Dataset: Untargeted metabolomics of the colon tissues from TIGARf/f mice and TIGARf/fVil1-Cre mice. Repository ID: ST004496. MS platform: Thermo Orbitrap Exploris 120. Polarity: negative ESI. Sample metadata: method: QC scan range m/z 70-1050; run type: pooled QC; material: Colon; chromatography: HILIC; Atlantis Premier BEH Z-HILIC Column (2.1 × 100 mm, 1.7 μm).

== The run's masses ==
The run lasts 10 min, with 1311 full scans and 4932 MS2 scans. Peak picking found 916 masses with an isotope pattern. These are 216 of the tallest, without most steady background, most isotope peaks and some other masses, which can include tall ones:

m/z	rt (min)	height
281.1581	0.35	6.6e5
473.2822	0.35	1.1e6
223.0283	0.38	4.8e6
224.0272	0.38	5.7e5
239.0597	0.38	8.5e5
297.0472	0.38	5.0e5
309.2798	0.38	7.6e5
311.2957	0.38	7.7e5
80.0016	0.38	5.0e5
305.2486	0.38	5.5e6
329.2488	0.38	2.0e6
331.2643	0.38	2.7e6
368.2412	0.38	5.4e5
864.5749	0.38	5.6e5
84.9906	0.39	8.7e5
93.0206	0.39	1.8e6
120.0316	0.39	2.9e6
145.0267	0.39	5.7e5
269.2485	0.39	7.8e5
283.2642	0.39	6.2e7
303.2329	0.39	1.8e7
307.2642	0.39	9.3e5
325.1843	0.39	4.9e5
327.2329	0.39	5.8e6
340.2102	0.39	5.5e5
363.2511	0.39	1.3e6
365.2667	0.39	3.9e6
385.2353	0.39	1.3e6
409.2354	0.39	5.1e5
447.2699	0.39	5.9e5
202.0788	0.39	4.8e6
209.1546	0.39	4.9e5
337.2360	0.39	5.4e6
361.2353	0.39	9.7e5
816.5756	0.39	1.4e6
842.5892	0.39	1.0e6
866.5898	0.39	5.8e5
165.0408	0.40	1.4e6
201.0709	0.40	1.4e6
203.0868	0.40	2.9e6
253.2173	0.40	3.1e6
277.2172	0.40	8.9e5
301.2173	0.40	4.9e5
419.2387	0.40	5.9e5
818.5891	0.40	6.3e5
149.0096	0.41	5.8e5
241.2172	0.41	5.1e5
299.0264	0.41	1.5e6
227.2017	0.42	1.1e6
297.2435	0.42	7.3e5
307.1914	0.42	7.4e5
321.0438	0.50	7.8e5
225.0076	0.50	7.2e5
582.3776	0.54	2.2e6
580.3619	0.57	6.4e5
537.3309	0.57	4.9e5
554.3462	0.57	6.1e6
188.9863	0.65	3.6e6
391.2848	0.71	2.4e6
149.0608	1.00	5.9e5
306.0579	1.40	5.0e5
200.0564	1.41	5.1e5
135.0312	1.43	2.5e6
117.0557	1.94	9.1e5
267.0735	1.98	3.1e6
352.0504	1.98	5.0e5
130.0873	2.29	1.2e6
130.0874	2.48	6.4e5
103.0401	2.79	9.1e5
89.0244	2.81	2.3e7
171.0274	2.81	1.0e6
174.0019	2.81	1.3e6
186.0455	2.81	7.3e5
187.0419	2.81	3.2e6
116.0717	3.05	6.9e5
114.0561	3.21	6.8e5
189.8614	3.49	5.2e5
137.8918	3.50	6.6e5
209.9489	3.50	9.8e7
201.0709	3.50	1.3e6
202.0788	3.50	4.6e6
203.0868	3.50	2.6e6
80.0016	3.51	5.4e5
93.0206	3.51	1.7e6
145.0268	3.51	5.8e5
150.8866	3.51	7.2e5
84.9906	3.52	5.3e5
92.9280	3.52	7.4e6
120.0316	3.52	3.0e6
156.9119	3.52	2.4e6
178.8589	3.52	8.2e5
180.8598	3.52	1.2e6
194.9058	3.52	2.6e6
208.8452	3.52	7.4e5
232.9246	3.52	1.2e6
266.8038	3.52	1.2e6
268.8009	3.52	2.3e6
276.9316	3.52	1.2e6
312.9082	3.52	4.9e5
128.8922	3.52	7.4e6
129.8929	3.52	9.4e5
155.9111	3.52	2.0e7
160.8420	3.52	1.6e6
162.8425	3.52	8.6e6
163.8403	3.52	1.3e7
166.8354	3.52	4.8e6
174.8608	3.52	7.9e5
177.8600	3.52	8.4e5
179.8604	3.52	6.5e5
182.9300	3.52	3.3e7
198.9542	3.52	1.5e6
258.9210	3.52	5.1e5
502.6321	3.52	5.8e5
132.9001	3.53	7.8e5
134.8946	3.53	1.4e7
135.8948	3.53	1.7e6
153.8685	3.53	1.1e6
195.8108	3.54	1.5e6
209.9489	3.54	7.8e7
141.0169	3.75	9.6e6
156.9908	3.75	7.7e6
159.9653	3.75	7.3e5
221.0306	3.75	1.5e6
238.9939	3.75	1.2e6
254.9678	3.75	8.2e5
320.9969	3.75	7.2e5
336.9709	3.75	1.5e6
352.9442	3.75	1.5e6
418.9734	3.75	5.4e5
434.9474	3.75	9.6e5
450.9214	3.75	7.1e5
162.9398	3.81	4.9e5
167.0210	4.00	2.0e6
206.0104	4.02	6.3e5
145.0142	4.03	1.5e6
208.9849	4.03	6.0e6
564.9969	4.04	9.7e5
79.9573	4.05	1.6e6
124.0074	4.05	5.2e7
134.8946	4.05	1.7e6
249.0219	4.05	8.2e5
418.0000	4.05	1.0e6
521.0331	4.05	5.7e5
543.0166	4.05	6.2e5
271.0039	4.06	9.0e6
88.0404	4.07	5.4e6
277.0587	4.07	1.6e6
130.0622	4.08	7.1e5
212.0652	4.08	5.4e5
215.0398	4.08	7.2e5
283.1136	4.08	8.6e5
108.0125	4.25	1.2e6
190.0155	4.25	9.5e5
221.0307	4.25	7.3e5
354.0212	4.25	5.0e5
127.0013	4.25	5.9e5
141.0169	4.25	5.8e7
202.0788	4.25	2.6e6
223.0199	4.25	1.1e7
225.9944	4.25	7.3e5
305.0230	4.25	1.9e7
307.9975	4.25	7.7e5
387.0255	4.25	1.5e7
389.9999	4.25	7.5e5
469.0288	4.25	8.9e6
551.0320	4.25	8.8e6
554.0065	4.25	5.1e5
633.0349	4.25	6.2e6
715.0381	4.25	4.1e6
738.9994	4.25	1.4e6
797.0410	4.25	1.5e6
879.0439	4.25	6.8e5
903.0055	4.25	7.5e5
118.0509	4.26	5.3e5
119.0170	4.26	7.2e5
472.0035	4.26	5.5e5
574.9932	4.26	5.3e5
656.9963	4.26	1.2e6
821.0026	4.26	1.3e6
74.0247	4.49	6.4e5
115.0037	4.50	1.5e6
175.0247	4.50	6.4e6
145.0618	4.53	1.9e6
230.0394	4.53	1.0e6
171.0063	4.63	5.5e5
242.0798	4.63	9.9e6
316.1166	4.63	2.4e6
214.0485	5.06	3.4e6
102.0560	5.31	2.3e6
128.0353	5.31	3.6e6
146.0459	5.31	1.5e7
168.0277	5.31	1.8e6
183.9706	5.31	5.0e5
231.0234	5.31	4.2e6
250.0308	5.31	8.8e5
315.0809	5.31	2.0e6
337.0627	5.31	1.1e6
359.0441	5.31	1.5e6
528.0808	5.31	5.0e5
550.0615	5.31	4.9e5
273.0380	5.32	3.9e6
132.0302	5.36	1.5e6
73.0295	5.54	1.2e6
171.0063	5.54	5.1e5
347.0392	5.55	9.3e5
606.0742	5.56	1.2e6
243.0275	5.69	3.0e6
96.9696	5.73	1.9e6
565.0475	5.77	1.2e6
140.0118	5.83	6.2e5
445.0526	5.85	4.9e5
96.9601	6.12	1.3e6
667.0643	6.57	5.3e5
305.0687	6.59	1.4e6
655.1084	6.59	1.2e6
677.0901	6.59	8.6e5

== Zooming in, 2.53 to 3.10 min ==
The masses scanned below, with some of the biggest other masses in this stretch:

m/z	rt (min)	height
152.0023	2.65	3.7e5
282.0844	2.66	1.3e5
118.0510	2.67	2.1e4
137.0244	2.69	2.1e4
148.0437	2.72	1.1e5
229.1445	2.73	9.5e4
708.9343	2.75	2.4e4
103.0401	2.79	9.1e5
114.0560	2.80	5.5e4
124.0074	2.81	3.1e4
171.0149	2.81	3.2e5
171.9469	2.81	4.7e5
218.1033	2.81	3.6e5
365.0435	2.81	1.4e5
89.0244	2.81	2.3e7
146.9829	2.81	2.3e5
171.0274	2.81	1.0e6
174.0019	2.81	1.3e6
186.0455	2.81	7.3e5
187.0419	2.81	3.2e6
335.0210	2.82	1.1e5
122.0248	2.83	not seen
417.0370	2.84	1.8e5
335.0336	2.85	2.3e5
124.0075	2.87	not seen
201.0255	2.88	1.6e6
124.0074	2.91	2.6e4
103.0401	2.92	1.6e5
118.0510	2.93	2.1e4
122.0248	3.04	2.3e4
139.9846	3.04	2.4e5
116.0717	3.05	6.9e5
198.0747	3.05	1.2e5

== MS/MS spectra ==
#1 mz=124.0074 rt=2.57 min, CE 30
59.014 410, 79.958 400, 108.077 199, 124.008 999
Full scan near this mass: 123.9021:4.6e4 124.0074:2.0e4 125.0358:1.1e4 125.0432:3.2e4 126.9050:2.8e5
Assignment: Likely formula C2H7NO3S ([M-H]-, ion C2H6NO3S-). The spectrum may be mixed.
Structure candidates for C2H7NO3S [M-H]-, most likely first: Taurine, NCCS(=O)(=O)O: 0.49 | dimethylsulfamic acid, CN(C)S(=O)(=O)O: 0.05 | 2-aminoethanesulfinoperoxoic acid, NCCS(=O)OO: 0.04 | something else: 0.42
Peak formulas, by exact mass: m/z 59.014 C2H3O2- | m/z 124.008 precursor

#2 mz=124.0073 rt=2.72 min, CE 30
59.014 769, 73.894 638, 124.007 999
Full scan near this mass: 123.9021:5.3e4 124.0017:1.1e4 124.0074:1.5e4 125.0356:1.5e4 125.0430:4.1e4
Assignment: Likely formula C2H7NO3S ([M-H]-, ion C2H6NO3S-). A better scan would help confirm this. The spectrum may be mixed.
Structure candidates for C2H7NO3S [M-H]-, most likely first: Taurine, NCCS(=O)(=O)O: 0.39 | dimethylsulfamic acid, CN(C)S(=O)(=O)O: 0.04 | 2-aminoethanesulfinoperoxoic acid, NCCS(=O)OO: 0.03 | something else: 0.54
Peak formulas, by exact mass: m/z 59.014 C2H3O2- | m/z 124.007 precursor

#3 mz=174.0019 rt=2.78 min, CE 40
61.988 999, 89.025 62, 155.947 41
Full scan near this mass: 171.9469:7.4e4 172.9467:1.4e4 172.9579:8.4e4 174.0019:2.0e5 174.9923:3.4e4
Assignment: Likely inorganic or metal-containing ion.

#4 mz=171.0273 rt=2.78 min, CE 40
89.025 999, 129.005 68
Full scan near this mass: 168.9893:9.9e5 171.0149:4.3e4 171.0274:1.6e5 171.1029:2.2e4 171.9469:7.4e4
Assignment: Likely formula C4H8O3 ([M-H+HCOONa]-, ion C5H8NaO5-). Another ion of the same compound would help confirm this.
Peak formulas, by exact mass: m/z 89.025 C3H5O3-

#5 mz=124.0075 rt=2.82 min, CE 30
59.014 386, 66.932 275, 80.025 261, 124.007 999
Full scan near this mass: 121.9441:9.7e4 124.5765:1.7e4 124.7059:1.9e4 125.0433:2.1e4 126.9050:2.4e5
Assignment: Tentative composition C2H6NO3S-.

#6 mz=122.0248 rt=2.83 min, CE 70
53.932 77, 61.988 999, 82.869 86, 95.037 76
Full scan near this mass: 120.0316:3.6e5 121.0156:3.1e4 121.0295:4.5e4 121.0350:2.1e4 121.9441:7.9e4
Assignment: Tentative composition C6H4NO2-. Much of the strong signal is not assigned to this ion.

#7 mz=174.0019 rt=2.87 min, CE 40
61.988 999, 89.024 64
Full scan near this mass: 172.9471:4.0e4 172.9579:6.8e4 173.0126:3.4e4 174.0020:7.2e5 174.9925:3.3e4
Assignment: Likely inorganic or metal-containing ion.

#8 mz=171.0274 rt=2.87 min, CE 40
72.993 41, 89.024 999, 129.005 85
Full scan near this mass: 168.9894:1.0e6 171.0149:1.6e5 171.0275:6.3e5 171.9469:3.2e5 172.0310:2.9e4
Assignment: [M-H+HCOONa]- of C4H8O3; best candidate, uncertain: 3-Hydroxyisobutyric acid, CC(CO)C(=O)O. Another ion of the same compound would help confirm this.
Peak formulas, by exact mass: m/z 72.993 C2HO3- | m/z 89.024 C3H5O3-

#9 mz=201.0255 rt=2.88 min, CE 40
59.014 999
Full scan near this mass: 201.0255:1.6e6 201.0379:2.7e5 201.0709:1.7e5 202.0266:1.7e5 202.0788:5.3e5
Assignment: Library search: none. Formula candidates: C5H13O4S2- 0.14.

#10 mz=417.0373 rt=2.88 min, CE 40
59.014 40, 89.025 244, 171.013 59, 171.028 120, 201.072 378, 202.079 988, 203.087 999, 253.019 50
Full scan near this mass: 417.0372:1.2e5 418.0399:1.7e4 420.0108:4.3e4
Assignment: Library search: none. Formula candidates: C13H15N4O8P2- 0.36; C16H12F3N2O6S- 0.18. Low-mass fragments fit 89.025 C3H5O3-. Possible markers: 89.025 (lactate).

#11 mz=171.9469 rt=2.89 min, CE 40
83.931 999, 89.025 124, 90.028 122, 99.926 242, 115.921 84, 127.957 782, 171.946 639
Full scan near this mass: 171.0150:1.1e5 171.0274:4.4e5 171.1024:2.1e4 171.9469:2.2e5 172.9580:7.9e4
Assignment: Likely inorganic or metal-containing ion.

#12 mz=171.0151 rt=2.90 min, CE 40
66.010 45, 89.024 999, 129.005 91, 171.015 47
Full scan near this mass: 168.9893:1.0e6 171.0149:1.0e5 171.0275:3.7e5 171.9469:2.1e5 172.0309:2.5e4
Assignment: Reads as magnesium adduct ion (MgC5H7O5-). The spectrum may be mixed.

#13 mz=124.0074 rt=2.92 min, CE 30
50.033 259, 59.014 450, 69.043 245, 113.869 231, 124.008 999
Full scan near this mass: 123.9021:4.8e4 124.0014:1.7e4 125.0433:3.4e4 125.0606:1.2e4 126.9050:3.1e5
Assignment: Likely formula C2H7NO3S ([M-H]-, ion C2H6NO3S-).

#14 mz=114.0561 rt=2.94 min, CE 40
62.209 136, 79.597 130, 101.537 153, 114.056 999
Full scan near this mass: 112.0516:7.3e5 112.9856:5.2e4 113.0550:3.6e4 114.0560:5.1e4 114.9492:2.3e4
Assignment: The ion is C5H8NO2-. A better scan would help confirm this.

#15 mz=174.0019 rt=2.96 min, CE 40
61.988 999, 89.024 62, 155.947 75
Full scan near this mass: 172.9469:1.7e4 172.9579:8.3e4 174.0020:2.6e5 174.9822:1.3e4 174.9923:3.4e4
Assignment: Likely inorganic or metal-containing ion.

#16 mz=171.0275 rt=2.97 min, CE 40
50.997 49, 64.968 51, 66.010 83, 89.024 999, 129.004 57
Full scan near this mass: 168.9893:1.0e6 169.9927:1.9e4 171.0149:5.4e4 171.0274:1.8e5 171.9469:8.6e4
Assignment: [M-H+HCOONa]- of C4H8O3; best candidate, uncertain: 3-Hydroxyisobutyric acid, CC(CO)C(=O)O. Another ion of the same compound would help confirm this.
Peak formulas, by exact mass: m/z 89.024 C3H5O3-

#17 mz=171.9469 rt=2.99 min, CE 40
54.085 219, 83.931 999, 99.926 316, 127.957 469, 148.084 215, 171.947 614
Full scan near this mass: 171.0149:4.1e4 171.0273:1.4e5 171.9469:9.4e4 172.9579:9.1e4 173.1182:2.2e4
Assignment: Likely inorganic or metal-containing ion.

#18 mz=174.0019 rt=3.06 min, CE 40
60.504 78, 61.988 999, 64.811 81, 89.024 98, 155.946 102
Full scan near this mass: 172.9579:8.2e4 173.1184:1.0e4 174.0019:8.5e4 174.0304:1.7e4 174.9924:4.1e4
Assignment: Likely inorganic or metal-containing ion.

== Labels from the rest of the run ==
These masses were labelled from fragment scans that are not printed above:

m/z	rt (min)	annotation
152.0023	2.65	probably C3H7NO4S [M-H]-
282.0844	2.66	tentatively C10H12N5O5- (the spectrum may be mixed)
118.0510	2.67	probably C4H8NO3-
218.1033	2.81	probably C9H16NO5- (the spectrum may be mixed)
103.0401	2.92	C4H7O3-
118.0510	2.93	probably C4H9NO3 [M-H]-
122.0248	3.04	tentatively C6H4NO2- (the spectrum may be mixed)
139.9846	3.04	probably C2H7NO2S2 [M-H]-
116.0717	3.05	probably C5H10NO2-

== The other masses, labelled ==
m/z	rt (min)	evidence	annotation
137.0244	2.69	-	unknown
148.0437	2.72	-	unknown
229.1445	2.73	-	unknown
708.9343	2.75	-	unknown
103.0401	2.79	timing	probably [M-H]- of the molecule that gives 171.0274 (tentatively 3-Hydroxyisobutyric acid)
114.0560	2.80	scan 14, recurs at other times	probably C5H8NO2- (perhaps background, or a peak's tail)
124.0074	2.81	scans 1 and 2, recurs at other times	probably C2H7NO3S [M-H]- (the spectrum may be mixed) (perhaps background, or a peak's tail)
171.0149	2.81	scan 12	probably a magnesium adduct ion
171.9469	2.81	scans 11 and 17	probably an inorganic or metal-containing ion
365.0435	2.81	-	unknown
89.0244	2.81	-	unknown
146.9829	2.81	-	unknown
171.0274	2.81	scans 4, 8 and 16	tentatively 3-Hydroxyisobutyric acid, C4H8O3 [M-H+HCOONa]-
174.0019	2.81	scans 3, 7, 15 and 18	probably an inorganic or metal-containing ion
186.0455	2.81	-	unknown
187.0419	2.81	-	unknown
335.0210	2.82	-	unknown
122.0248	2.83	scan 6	tentatively C6H4NO2- (the spectrum may be mixed) (not in the survey scan, so doubtful)
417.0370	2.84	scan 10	unknown
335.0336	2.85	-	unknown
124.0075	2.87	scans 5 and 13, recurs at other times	probably C2H7NO3S [M-H]- (not in the survey scan, so doubtful) (perhaps background, or a peak's tail)
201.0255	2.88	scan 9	unknown
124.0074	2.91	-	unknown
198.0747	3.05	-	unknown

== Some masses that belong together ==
- At 2.81 min, 2 masses probably come from one molecule, tentatively 3-Hydroxyisobutyric acid (C4H8O3): 171.0274 [M-H+HCOONa]- and 103.0401 [M-H]-.